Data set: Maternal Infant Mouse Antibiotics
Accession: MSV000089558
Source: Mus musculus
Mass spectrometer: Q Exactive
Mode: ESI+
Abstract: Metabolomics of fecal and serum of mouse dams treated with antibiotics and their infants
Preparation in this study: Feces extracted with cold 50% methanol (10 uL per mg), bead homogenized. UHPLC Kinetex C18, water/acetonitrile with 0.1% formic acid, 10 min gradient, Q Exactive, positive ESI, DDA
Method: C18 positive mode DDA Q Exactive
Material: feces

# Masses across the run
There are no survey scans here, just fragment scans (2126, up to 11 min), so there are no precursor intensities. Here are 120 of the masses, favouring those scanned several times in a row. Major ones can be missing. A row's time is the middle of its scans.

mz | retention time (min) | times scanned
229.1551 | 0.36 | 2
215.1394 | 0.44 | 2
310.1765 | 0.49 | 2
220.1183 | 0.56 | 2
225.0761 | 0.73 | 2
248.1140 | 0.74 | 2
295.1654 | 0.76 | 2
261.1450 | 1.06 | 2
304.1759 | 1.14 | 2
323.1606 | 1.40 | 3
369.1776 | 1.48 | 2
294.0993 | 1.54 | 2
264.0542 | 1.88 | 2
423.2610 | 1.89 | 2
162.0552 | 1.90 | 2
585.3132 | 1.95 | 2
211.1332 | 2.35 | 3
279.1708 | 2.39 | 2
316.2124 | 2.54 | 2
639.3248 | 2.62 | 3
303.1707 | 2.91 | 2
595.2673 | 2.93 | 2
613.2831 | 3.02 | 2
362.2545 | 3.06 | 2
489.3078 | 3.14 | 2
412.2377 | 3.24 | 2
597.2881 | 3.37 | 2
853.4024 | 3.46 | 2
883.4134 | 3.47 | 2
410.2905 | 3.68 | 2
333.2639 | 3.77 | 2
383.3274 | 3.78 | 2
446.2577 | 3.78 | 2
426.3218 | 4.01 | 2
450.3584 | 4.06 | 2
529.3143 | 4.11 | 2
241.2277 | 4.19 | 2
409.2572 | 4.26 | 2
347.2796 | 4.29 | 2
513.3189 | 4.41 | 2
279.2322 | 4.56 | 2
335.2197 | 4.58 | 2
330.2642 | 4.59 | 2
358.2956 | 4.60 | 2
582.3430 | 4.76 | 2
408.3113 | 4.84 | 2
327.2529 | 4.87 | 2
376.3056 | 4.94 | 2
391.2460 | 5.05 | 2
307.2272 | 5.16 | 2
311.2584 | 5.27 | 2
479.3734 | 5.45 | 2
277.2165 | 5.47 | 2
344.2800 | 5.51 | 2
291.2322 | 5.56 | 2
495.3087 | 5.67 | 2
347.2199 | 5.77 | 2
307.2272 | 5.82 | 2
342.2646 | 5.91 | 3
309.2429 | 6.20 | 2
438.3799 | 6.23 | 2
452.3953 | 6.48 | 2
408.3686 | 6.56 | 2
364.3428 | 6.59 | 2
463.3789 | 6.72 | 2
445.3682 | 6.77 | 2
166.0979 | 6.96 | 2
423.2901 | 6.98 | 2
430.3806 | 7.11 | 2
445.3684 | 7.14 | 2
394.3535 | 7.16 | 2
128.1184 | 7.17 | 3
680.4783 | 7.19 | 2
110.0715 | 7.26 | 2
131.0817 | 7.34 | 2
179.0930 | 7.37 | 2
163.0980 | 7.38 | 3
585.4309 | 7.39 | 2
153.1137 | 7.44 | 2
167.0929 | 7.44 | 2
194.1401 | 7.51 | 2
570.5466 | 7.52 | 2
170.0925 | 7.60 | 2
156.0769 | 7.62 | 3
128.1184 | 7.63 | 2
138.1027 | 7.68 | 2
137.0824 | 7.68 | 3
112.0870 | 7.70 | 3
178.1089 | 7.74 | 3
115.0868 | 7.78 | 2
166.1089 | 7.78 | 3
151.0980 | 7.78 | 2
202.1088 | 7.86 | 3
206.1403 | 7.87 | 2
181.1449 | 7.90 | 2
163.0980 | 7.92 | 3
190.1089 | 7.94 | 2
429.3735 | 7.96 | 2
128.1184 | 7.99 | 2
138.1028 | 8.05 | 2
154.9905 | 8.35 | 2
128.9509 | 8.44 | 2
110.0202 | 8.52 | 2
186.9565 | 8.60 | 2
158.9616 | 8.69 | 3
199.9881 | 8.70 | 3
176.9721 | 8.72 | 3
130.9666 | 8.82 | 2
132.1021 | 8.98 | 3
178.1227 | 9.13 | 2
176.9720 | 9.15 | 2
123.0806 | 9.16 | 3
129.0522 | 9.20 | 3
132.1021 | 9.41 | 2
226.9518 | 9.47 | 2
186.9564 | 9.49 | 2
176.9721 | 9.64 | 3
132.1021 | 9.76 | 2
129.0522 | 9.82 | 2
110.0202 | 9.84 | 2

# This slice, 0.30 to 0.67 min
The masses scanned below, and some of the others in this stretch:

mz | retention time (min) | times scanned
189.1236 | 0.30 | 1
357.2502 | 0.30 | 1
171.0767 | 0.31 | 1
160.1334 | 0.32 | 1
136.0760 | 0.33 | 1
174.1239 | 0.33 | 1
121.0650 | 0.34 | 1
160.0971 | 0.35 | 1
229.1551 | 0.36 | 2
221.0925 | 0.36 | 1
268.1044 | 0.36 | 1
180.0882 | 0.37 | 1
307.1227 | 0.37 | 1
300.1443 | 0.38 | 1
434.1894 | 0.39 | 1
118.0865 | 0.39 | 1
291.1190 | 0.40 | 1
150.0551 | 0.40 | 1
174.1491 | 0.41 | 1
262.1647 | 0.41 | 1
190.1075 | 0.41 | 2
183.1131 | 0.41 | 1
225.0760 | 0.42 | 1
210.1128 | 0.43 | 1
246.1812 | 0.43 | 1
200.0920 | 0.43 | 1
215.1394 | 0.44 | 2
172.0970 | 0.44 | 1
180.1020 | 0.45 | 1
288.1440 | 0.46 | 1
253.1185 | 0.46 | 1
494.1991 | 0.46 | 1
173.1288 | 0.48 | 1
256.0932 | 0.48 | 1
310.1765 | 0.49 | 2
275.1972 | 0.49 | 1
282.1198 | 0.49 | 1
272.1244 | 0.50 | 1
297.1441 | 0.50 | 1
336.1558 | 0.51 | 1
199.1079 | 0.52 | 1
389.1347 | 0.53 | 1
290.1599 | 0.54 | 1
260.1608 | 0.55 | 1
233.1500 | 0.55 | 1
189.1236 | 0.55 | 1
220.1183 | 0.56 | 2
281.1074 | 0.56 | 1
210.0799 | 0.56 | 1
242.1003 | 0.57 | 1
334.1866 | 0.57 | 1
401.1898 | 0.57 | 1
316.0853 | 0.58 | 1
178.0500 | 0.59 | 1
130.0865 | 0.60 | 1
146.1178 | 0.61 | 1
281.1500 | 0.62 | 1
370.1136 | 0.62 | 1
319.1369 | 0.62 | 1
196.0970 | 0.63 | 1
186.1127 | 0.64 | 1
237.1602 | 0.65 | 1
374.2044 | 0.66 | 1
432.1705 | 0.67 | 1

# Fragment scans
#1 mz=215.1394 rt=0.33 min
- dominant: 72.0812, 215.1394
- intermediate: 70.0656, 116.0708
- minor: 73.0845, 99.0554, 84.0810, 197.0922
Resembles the [M+H]+ spectrum of ValylIsoleucine (CCC(C)C(NC(=O)C(N)C(C)C)C(=O)O, m/z 231.1703); the precursor differs by -CH4. Ion C10H19N2O3+, neutral C10H18N2O3. Treat the relationship as a lead only.
Peaks:
  m/z 70.0656 C4H8N+
  m/z 72.0812 C4H10N+
  m/z 84.0810 C5H10N+
  m/z 116.0708 C5H10NO2+ (loss of C5H9NO)
  m/z 215.1394 precursor

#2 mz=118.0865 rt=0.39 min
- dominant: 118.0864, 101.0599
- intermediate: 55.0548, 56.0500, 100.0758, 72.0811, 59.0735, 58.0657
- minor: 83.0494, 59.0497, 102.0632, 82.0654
Ion formula C5H12NO2+; adduct and structure open. Confidence 1.00. Likely class: Fatty Acyls. May be an in-source fragment.
Peaks:
  m/z 55.0548 C4H7+ (loss of CH5NO2)
  m/z 56.0500 C3H6N+ (loss of C2H6O2)
  m/z 58.0657 C3H8N+ (loss of C2H4O2)
  m/z 59.0497 C3H7O+ (loss of C2H5NO)
  m/z 72.0811 C4H10N+ (loss of CH2O2)
  m/z 83.0494 C5H7O+ (loss of H2O + NH3)
  m/z 100.0758 C5H10NO+ (loss of H2O)
  m/z 101.0599 C5H9O2+ (loss of NH3)
  m/z 118.0864 precursor

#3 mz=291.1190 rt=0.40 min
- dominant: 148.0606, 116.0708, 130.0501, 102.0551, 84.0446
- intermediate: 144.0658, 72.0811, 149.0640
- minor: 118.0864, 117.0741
Tentatively CC(O)C(=O)NC(C)C(=O)NC(CCC(=O)O)C(=O)O or a related isomer (C11H18N2O7, [M+H]+). Confidence 0.68.
Peaks:
  m/z 72.0811 C4H10N+
  m/z 84.0446 C4H6NO+
  m/z 102.0551 C4H8NO2+
  m/z 116.0708 C5H10NO2+
  m/z 130.0501 C5H8NO3+
  m/z 144.0658 C6H10NO3+
  m/z 148.0606 C5H10NO4+

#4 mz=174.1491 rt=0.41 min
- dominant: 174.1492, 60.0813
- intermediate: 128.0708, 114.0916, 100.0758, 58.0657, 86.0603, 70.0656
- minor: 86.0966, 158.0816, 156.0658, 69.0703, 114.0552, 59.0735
Ion formula C9H20NO2+; adduct and structure open. Confidence 1.00.
Peaks:
  m/z 58.0657 C3H8N+
  m/z 60.0813 C3H10N+
  m/z 69.0703 C5H9+
  m/z 70.0656 C4H8N+
  m/z 86.0603 C4H8NO+ (loss of C5H12O)
  m/z 86.0966 C5H12N+ (loss of C4H8O2)
  m/z 100.0758 C5H10NO+ (loss of C4H10O)
  m/z 114.0916 C6H12NO+ (loss of C3H8O)
  m/z 174.1492 precursor

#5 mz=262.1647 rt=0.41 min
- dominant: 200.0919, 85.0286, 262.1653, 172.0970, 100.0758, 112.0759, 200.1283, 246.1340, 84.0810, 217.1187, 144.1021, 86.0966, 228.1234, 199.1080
Lipid: CAR 5:0;O (C12H23NO5, [M+H]+).
Peaks:
  m/z 84.0810 C5H10N+
  m/z 85.0286 C4H5O2+
  m/z 86.0966 C5H12N+
  m/z 100.0758 C5H10NO+
  m/z 112.0759 C6H10NO+
  m/z 144.1021 C7H14NO2+
  m/z 172.0970 C8H14NO3+ (loss of C4H10O2)
  m/z 200.0919 C9H14NO4+
  m/z 200.1283 C10H18NO3+ (loss of C2H6O2)
  m/z 228.1234 C11H18NO4+
  m/z 246.1340 C11H20NO5+ (loss of CH4)
  m/z 262.1653 precursor

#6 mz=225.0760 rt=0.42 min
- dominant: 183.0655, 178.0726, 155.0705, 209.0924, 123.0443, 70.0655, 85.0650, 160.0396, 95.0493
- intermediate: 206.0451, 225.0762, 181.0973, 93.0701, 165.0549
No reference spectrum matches. Formula: undetermined. Mass differences fit C2H2O to 183.0655, C2H4O2 to 165.0549. By mass alone: 155.0705 C8H11O3+, 123.0443 C7H7O2+, 95.0493 C6H7O+, 93.0701 C7H9+, 85.0650 C5H9O+, 70.0655 C4H8N+. Commonly read as 70.0655 (proline immonium), though other structures fit.

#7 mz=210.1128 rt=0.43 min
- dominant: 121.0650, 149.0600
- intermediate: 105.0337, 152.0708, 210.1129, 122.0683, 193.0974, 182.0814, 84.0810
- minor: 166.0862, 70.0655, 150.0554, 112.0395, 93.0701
Ion formula C11H16NO3+; adduct and structure open. Confidence 1.00.
Peaks:
  m/z 84.0810 C5H10N+
  m/z 105.0337 C7H5O+
  m/z 121.0650 C8H9O+ (loss of C3H7NO2)
  m/z 149.0600 C9H9O2+ (loss of C2H7NO)
  m/z 152.0708 C8H10NO2+ (loss of C3H6O)
  m/z 166.0862 C9H12NO2+ (loss of C2H4O)
  m/z 182.0814 C9H12NO3+ (loss of C2H4)
  m/z 210.1129 precursor

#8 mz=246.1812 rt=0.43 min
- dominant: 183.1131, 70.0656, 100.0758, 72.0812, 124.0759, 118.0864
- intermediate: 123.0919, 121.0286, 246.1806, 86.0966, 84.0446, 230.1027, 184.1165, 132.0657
Ion formula C11H24N3O3+; adduct and structure open. Confidence 0.91. Likely class: Carboxylic acids and derivatives. This scan alone may not settle the call.
Peaks:
  m/z 70.0656 C4H8N+
  m/z 72.0812 C4H10N+
  m/z 84.0446 C4H6NO+
  m/z 86.0966 C5H12N+
  m/z 100.0758 C5H10NO+
  m/z 118.0864 C5H12NO2+
  m/z 121.0286 C7H5O2+
  m/z 123.0919 C7H11N2+
  m/z 124.0759 C7H10NO+
  m/z 132.0657 C5H10NO3+
  m/z 183.1131 C9H15N2O2+
  m/z 246.1806 precursor

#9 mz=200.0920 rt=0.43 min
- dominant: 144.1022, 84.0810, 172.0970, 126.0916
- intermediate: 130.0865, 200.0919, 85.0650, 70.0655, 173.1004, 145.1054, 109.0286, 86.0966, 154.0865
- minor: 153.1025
Ion formula C9H14NO4+; adduct and structure open. Confidence 0.99.
Peaks:
  m/z 70.0655 C4H8N+
  m/z 84.0810 C5H10N+
  m/z 85.0650 C5H9O+
  m/z 86.0966 C5H12N+
  m/z 109.0286 C6H5O2+ (loss of C3H9NO2)
  m/z 126.0916 C7H12NO+ (loss of C2H2O3)
  m/z 130.0865 C6H12NO2+ (loss of C3H2O2)
  m/z 144.1022 C7H14NO2+ (loss of C2O2)
  m/z 154.0865 C8H12NO2+ (loss of CH2O2)
  m/z 172.0970 C8H14NO3+ (loss of CO)
  m/z 200.0919 precursor

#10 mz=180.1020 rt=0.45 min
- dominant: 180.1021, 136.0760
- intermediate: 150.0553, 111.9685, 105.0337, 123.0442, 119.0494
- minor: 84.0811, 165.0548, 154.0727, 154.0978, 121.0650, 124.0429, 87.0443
Ion formula C10H14NO2+; adduct and structure open. Confidence 0.90.
Peaks:
  m/z 84.0811 C5H10N+ (loss of C5H4O2)
  m/z 87.0443 C4H7O2+ (loss of C6H7N)
  m/z 105.0337 C7H5O+ (loss of C3H9NO)
  m/z 119.0494 C8H7O+ (loss of C2H7NO)
  m/z 121.0650 C8H9O+ (loss of C2H5NO)
  m/z 123.0442 C7H7O2+ (loss of C3H7N)
  m/z 136.0760 C8H10NO+ (loss of C2H4O)
  m/z 150.0553 C8H8NO2+ (loss of C2H6)
  m/z 180.1021 precursor

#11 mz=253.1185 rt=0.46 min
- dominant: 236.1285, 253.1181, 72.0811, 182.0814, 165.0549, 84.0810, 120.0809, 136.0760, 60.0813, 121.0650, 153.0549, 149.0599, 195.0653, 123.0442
C12H17N2O4+; most likely C12H16N2O4 as [M+H]+. No structure assigned. Confidence 0.94.
Peaks:
  m/z 60.0813 C3H10N+
  m/z 72.0811 C4H10N+
  m/z 84.0810 C5H10N+
  m/z 120.0809 C8H10N+
  m/z 121.0650 C8H9O+
  m/z 123.0442 C7H7O2+
  m/z 136.0760 C8H10NO+
  m/z 149.0599 C9H9O2+
  m/z 153.0549 C8H9O3+
  m/z 165.0549 C9H9O3+ (loss of C3H8N2O)
  m/z 182.0814 C9H12NO3+ (loss of C3H5NO)
  m/z 195.0653 C10H11O4+ (loss of C2H6N2)
  m/z 253.1181 precursor
Possible structures for C12H16N2O4 [M+H]+ (probability):
  CC(N)C(=O)NC(Cc1ccc(O)cc1)C(=O)O (41%)
  H-Beta-Ala-Tyr-OH, NCCC(=O)NC(Cc1ccc(O)cc1)C(=O)O (7%)
  other (52%)

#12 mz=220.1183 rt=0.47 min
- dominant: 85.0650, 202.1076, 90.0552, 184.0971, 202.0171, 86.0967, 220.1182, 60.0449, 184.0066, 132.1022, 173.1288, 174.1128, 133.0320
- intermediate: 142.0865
C9H18NO5+; most likely C9H17NO5 as [M+H]+. No structure assigned. Confidence 1.00.
Peaks:
  m/z 60.0449 C2H6NO+
  m/z 85.0650 C5H9O+
  m/z 86.0967 C5H12N+
  m/z 90.0552 C3H8NO2+
  m/z 132.1022 C6H14NO2+ (loss of C3H4O3)
  m/z 142.0865 C7H12NO2+ (loss of C2H6O3)
  m/z 174.1128 C8H16NO3+ (loss of CH2O2)
  m/z 184.0971 C9H14NO3+ (loss of 2 H2O)
  m/z 202.1076 C9H16NO4+ (loss of H2O)
  m/z 220.1182 precursor
Possible structures for C9H17NO5 [M+H]+ (probability):
  pantothenic acid, CC(C)(CO)C(O)C(=O)NCCC(=O)O (48%)
  CC(C)(CO)C(O)C(=O)OCCC(N)=O (6%)
  3-[(3,5-dihydroxy-3-methylpentanoyl)amino]propanoic acid, CC(O)(CCO)CC(=O)NCCC(=O)O (4%)
  other (42%)

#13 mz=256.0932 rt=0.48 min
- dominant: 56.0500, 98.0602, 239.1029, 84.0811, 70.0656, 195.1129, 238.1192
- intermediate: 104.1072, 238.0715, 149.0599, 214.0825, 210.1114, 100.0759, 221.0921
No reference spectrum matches. Candidate ion formulas, none certain: C10H14N3O5+ 0.85. Top candidate: [M+H]+ of C10H13N3O5. Assuming C10H14N3O5+: peaks explained: 214.0825 C8H12N3O4+, 149.0599 C9H9O2+, 100.0759 C5H10NO+, 98.0602 C5H8NO+, 84.0811 C5H10N+, 70.0656 C4H8N+, 56.0500 C3H6N+. Mass differences fit C2H2O to 214.0825.

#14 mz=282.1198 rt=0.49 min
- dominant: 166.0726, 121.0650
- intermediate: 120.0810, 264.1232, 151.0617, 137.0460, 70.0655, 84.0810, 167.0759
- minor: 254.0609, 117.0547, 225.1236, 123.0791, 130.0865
C11H16N5O4+; most likely C11H15N5O4 as [M+H]+. No structure assigned. Confidence 0.97.
Peaks:
  m/z 70.0655 C4H8N+
  m/z 84.0810 C5H10N+
  m/z 120.0810 C8H10N+
  m/z 121.0650 C8H9O+
  m/z 137.0460 C5H5N4O+
  m/z 151.0617 C6H7N4O+
  m/z 166.0726 C6H8N5O+

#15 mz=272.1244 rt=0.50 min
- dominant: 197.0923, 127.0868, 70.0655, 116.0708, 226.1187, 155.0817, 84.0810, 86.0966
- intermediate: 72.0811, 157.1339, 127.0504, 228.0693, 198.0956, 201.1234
C11H18N3O5+; most likely C11H17N3O5 as [M+H]+. No structure assigned. Confidence 0.74.
Peaks:
  m/z 70.0655 C4H8N+
  m/z 72.0811 C4H10N+
  m/z 84.0810 C5H10N+
  m/z 86.0966 C5H12N+
  m/z 116.0708 C5H10NO2+
  m/z 127.0504 C5H7N2O2+
  m/z 127.0868 C6H11N2O+
  m/z 155.0817 C7H11N2O2+
  m/z 157.1339 C8H17N2O+
  m/z 197.0923 C9H13N2O3+ (loss of C2H5NO2)
  m/z 201.1234 C9H17N2O3+ (loss of C2HNO2)
  m/z 226.1187 C10H16N3O3+ (loss of CH2O2)
Possible structures for C11H17N3O5 [M+H]+ (probability):
  CC(C)C1N=C(O)C(CC(=O)NCC(=O)O)N=C1O (in silico) (17%)
  other (83%)

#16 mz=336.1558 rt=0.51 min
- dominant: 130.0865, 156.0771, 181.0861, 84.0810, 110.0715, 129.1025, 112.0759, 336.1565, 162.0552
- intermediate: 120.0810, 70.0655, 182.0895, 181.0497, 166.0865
C16H22N3O5+; most likely C16H21N3O5 as [M+H]+. No structure assigned. Confidence 0.85.
Peaks:
  m/z 70.0655 C4H8N+
  m/z 84.0810 C5H10N+
  m/z 110.0715 C5H8N3+
  m/z 112.0759 C6H10NO+
  m/z 120.0810 C8H10N+
  m/z 129.1025 C6H13N2O+
  m/z 130.0865 C6H12NO2+
  m/z 156.0771 C6H10N3O2+
  m/z 162.0552 C9H8NO2+
  m/z 166.0865 C9H12NO2+
  m/z 181.0497 C9H9O4+
  m/z 181.0861 C10H13O3+
  m/z 336.1565 precursor

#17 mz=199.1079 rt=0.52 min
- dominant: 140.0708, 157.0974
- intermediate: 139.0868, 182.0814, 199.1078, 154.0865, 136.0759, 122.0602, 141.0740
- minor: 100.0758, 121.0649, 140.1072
Ion formula C9H15N2O3+; adduct and structure open. Confidence 1.00.
Peaks:
  m/z 122.0602 C7H8NO+ (loss of C2H7NO2)
  m/z 136.0759 C8H10NO+ (loss of CH5NO2)
  m/z 139.0868 C7H11N2O+ (loss of C2H4O2)
  m/z 140.0708 C7H10NO2+ (loss of C2H5NO)
  m/z 154.0865 C8H12NO2+ (loss of CH3NO)
  m/z 157.0974 C7H13N2O2+ (loss of C2H2O)
  m/z 182.0814 C9H12NO3+ (loss of NH3)
  m/z 199.1078 precursor

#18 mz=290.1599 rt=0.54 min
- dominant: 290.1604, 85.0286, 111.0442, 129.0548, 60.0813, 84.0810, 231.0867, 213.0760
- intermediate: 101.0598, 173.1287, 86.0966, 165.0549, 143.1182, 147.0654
Lipid: CAR 6:1;O2 (C13H23NO6, [M+H]+). Only the carbons, unsaturation and extra oxygens of the chain are known.
Peaks:
  m/z 60.0813 C3H10N+
  m/z 84.0810 C5H10N+
  m/z 85.0286 C4H5O2+
  m/z 86.0966 C5H12N+
  m/z 101.0598 C5H9O2+
  m/z 111.0442 C6H7O2+
  m/z 129.0548 C6H9O3+
  m/z 147.0654 C6H11O4+
  m/z 213.0760 C10H13O5+
  m/z 231.0867 C10H15O6+ (loss of C3H9N)
  m/z 290.1604 precursor

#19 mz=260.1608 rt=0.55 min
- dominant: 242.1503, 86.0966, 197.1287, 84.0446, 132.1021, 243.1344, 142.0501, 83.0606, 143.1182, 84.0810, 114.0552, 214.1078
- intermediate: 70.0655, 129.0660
C11H22N3O4+; most likely C11H21N3O4 as [M+H]+. No structure assigned. Confidence 0.95. Likely class: Carboxylic acids and derivatives.
Peaks:
  m/z 70.0655 C4H8N+
  m/z 83.0606 C4H7N2+
  m/z 84.0446 C4H6NO+
  m/z 84.0810 C5H10N+
  m/z 86.0966 C5H12N+
  m/z 114.0552 C5H8NO2+
  m/z 129.0660 C5H9N2O2+
  m/z 132.1021 C6H14NO2+
  m/z 142.0501 C6H8NO3+
  m/z 143.1182 C7H15N2O+
  m/z 197.1287 C10H17N2O2+ (loss of CH5NO2)
  m/z 214.1078 C10H16NO4+ (loss of CH6N2)
  m/z 242.1503 C11H20N3O3+ (loss of H2O)
  m/z 243.1344 C11H19N2O4+ (loss of NH3)
Possible structures for C11H21N3O4 [M+H]+ (probability):
  Gln-Ile, CCC(C)C(NC(=O)C(N)CCC(N)=O)C(=O)O (10%)
  Gln-Leu, CC(C)CC(NC(=O)C(N)CCC(N)=O)C(=O)O (6%)
  other (84%)

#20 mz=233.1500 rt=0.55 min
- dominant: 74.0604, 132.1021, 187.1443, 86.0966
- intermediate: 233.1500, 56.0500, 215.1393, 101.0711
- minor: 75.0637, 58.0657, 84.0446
Ion formula C10H21N2O4+; adduct and structure open. Confidence 1.00. Likely class: Carboxylic acids and derivatives.
Peaks:
  m/z 56.0500 C3H6N+
  m/z 74.0604 C3H8NO+
  m/z 86.0966 C5H12N+
  m/z 101.0711 C4H9N2O+
  m/z 132.1021 C6H14NO2+
  m/z 187.1443 C9H19N2O2+ (loss of CH2O2)
  m/z 215.1393 C10H19N2O3+ (loss of H2O)
  m/z 233.1500 precursor

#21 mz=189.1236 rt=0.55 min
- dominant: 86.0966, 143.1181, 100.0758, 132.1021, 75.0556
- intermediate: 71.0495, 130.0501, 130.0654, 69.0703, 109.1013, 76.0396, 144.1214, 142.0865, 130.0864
C8H17N2O3+; most likely C8H16N2O3 as [M+H]+. No structure assigned. Confidence 0.92. Likely class: Carboxylic acids and derivatives.
Peaks:
  m/z 69.0703 C5H9+
  m/z 71.0495 C4H7O+
  m/z 75.0556 C2H7N2O+
  m/z 76.0396 C2H6NO2+
  m/z 86.0966 C5H12N+
  m/z 100.0758 C5H10NO+ (loss of C3H7NO2)
  m/z 130.0501 C5H8NO3+ (loss of C3H9N)
  m/z 130.0864 C6H12NO2+ (loss of C2H5NO)
  m/z 132.1021 C6H14NO2+ (loss of C2H3NO)
  m/z 142.0865 C7H12NO2+ (loss of CH5NO)
  m/z 143.1181 C7H15N2O+ (loss of CH2O2)
Possible structures for C8H16N2O3 [M+H]+ (probability):
  Gly-Ile, CCC(C)C(NC(=O)CN)C(=O)O (17%)
  Gly-Leu, CC(C)CC(NC(=O)CN)C(=O)O (9%)
  other (74%)

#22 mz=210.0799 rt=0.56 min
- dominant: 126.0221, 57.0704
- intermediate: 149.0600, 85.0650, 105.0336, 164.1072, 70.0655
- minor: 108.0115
C7H16NO4S+; most likely C7H15NO4S as [M+H]+. No structure assigned. Confidence 0.97. Likely class: Fatty Acyls.
Peaks:
  m/z 57.0704 C4H9+
  m/z 70.0655 C4H8N+
  m/z 85.0650 C5H9O+
  m/z 105.0336 C7H5O+
  m/z 126.0221 C2H8NO3S+ (loss of C5H8O)

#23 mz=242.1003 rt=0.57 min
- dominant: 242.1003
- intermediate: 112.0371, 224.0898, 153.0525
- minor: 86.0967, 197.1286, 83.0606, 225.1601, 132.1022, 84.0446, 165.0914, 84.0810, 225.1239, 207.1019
Elutes with scan 12, and together they fit one molecule, C9H17NO5, as [M+H]+ there and [M+Na]+ here. [M+Na]+ of C9H17NO5, probably pantothenic acid, CC(C)(CO)C(O)C(=O)NCCC(=O)O. Confidence 0.78.
Peaks:
  m/z 84.0446 C4H6NO+
  m/z 84.0810 C5H10N+
  m/z 86.0967 C5H12N+
  m/z 112.0371 C3H7NNaO2+
  m/z 132.1022 C6H14NO2+
  m/z 153.0525 C6H10NaO3+ (loss of C3H7NO2)
  m/z 224.0898 C9H15NNaO4+ (loss of H2O)
  m/z 242.1003 precursor
Possible structures for C9H17NO5 [M+Na]+ (probability):
  pantothenic acid, CC(C)(CO)C(O)C(=O)NCCC(=O)O (78%)
  other (22%)

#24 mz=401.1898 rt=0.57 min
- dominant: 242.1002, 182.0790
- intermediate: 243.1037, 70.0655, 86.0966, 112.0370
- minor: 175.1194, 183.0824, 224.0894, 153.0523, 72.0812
C16H30N2NaO8+; most likely C8H15NO4 as [2M+Na]+. No structure assigned. This ion alone may not settle the call. Confidence 0.91.
Peaks:
  m/z 70.0655 C4H8N+
  m/z 86.0966 C5H12N+
  m/z 112.0370 C3H7NNaO2+
  m/z 182.0790 C7H13NNaO3+
  m/z 242.1002 C9H17NNaO5+

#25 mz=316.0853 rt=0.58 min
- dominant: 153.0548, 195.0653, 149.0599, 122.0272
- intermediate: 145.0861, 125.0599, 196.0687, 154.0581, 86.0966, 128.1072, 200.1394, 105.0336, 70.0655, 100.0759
C13H18NO6S+; most likely C13H17NO6S as [M+H]+. No structure assigned. Confidence 0.98. Likely class: Carboxylic acids and derivatives.
Peaks:
  m/z 70.0655 C4H8N+
  m/z 86.0966 C5H12N+
  m/z 100.0759 C5H10NO+
  m/z 105.0336 C7H5O+
  m/z 122.0272 C3H8NO2S+
  m/z 125.0599 C7H9O2+
  m/z 128.1072 C7H14NO+
  m/z 145.0861 C7H13O3+
  m/z 149.0599 C9H9O2+
  m/z 153.0548 C8H9O3+
  m/z 195.0653 C10H11O4+
Possible structures for C13H17NO6S [M+H]+ (probability):
  COc1cc(C(CC(=O)O)SCC(N)C(=O)O)ccc1O (in silico) (13%)
  other (87%)

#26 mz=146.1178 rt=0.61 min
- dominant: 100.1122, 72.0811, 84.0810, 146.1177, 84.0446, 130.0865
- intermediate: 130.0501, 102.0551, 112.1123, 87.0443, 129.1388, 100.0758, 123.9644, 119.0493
Ion formula C7H16NO2+; adduct and structure open. Confidence 0.99.
Peaks:
  m/z 72.0811 C4H10N+ (loss of C3H6O2)
  m/z 84.0446 C4H6NO+
  m/z 84.0810 C5H10N+ (loss of C2H6O2)
  m/z 87.0443 C4H7O2+ (loss of C3H9N)
  m/z 100.0758 C5H10NO+ (loss of C2H6O)
  m/z 100.1122 C6H14N+ (loss of CH2O2)
  m/z 102.0551 C4H8NO2+ (loss of C3H8)
  m/z 130.0865 C6H12NO2+ (loss of CH4)
  m/z 146.1177 precursor

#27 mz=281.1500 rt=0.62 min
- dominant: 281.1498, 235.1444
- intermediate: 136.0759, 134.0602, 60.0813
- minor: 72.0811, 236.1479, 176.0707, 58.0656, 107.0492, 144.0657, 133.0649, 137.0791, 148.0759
Best ion formula, uncertain: C14H21N2O4+. Confidence 0.90. Likely class: Carboxylic acids and derivatives.
Peaks:
  m/z 58.0656 C3H8N+
  m/z 60.0813 C3H10N+
  m/z 72.0811 C4H10N+
  m/z 107.0492 C7H7O+
  m/z 133.0649 C9H9O+
  m/z 134.0602 C8H8NO+
  m/z 136.0759 C8H10NO+
  m/z 144.0657 C6H10NO3+
  m/z 148.0759 C9H10NO+
  m/z 176.0707 C10H10NO2+
  m/z 235.1444 C13H19N2O2+ (loss of CH2O2)
  m/z 281.1498 precursor
Possible structures for C14H20N2O4 [M+H]+ (probability):
  CCC(C)C(N=Cc1c(CO)cnc(C)c1O)C(=O)O (17%)
  Val-Tyr, CC(C)C(N)C(=O)NC(Cc1ccc(O)cc1)C(=O)O (3%)
  other (80%)

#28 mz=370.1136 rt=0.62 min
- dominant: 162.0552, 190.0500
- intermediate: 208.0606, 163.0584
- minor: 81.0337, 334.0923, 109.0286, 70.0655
C16H20NO9+; most likely C16H19NO9 as [M+H]+. No structure assigned. Confidence 0.97.
Peaks:
  m/z 81.0337 C5H5O+
  m/z 162.0552 C9H8NO2+
  m/z 190.0500 C10H8NO3+
  m/z 208.0606 C10H10NO4+
  m/z 334.0923 C16H16NO7+ (loss of 2 H2O)

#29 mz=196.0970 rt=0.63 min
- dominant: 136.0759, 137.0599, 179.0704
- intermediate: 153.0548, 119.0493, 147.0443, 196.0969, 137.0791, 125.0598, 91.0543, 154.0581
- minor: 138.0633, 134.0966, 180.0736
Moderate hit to Tyrosine methyl ester, COC(=O)C(N)Cc1ccc(O)cc1; C10H13NO3 as [M+H]+. The formula is firmer than the structure. Compound class: Organic acids and derivatives > Carboxylic acids and derivatives.
Peaks:
  m/z 91.0543 C7H7+
  m/z 119.0493 C8H7O+ (loss of C2H7NO2)
  m/z 136.0759 C8H10NO+ (loss of C2H4O2)
  m/z 137.0599 C8H9O2+ (loss of C2H5NO)
  m/z 147.0443 C9H7O2+
  m/z 179.0704 C10H11O3+ (loss of NH3)
  m/z 196.0969 precursor

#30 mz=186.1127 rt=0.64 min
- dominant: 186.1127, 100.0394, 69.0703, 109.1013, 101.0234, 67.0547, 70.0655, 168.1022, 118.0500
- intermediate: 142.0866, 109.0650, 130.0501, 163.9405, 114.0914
Ion formula C9H16NO3+; adduct and structure open. Confidence 1.00.
Peaks:
  m/z 67.0547 C5H7+
  m/z 69.0703 C5H9+
  m/z 70.0655 C4H8N+
  m/z 100.0394 C4H6NO2+ (loss of C5H10O)
  m/z 101.0234 C4H5O3+ (loss of C5H11N)
  m/z 109.0650 C7H9O+ (loss of C2H7NO2)
  m/z 109.1013 C8H13+ (loss of CH3NO3)
  m/z 114.0914 C6H12NO+ (loss of C3H4O2)
  m/z 118.0500 C4H8NO3+ (loss of C5H8)
  m/z 130.0501 C5H8NO3+ (loss of C4H8)
  m/z 142.0866 C7H12NO2+ (loss of C2H4O)
  m/z 168.1022 C9H14NO2+ (loss of H2O)
  m/z 186.1127 precursor

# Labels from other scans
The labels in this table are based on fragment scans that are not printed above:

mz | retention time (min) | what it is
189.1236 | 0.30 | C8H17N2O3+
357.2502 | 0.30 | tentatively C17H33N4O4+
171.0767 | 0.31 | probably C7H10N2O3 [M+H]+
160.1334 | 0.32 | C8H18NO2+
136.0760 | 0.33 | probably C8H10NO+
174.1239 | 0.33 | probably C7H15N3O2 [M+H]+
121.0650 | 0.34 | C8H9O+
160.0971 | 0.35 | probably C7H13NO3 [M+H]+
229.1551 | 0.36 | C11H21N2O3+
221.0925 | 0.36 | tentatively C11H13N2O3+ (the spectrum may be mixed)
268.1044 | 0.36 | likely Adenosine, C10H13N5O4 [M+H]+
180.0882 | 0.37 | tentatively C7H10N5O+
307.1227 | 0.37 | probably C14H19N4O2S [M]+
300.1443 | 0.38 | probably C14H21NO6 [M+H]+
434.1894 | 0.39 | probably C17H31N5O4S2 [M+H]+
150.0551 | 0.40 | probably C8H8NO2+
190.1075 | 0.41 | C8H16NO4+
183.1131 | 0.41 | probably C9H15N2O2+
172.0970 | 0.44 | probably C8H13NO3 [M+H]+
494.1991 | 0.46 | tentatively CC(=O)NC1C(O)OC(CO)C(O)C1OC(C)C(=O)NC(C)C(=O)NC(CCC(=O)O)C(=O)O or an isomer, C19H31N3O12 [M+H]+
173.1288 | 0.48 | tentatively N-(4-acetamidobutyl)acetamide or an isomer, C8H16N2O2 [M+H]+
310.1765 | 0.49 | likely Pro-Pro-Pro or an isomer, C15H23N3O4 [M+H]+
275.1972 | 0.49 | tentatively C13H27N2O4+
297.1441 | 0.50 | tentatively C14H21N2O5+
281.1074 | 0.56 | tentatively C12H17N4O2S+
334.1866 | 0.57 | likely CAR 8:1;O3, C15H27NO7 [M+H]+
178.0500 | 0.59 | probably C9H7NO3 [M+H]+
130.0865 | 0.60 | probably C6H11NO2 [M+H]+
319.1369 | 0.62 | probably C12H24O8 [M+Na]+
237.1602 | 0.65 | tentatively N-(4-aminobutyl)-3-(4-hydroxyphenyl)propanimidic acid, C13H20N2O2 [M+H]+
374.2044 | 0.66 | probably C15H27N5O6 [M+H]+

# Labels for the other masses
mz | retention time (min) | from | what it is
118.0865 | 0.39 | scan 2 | C5H12NO2+
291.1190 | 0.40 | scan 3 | tentatively CC(O)C(=O)NC(C)C(=O)NC(CCC(=O)O)C(=O)O or an isomer, C11H18N2O7 [M+H]+
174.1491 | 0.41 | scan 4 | C9H20NO2+
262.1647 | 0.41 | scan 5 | CAR 5:0;O, C12H23NO5 [M+H]+
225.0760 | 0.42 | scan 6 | unknown
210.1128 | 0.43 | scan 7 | C11H16NO3+
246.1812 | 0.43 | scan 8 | probably C11H24N3O3+
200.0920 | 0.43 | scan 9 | C9H14NO4+
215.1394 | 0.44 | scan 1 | probably C10H18N2O3 [M+H]+
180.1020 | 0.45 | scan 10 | C10H14NO2+
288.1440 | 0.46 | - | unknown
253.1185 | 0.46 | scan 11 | probably C12H16N2O4 [M+H]+
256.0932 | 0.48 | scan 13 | unknown
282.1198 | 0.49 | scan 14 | probably C11H15N5O4 [M+H]+
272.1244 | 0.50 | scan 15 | probably C11H17N3O5 [M+H]+
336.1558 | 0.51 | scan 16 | probably C16H21N3O5 [M+H]+
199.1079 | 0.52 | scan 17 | C9H15N2O3+
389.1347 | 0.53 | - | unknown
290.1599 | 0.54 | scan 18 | CAR 6:1;O2, C13H23NO6 [M+H]+
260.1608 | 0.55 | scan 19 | probably C11H21N3O4 [M+H]+
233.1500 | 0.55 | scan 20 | C10H21N2O4+
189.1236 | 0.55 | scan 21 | probably C8H16N2O3 [M+H]+
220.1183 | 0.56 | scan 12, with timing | probably [M+H]+ of the molecule that gives 242.1003 (likely pantothenic acid)
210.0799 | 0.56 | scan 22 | probably C7H15NO4S [M+H]+
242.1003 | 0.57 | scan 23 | likely pantothenic acid, C9H17NO5 [M+Na]+
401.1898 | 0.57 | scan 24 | probably C8H15NO4 [2M+Na]+
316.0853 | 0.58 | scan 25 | probably C13H17NO6S [M+H]+
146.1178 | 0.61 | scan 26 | C7H16NO2+
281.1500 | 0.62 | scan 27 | tentatively C14H21N2O4+
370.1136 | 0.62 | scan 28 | probably C16H19NO9 [M+H]+
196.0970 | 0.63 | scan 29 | tentatively Tyrosine methyl ester or an isomer, C10H13NO3 [M+H]+
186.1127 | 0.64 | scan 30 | C9H16NO3+
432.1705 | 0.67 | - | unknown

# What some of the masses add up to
- At 0.57 min, 2 masses probably come from one molecule, likely pantothenic acid (C9H17NO5): 242.1003 [M+Na]+ and 220.1183 [M+H]+.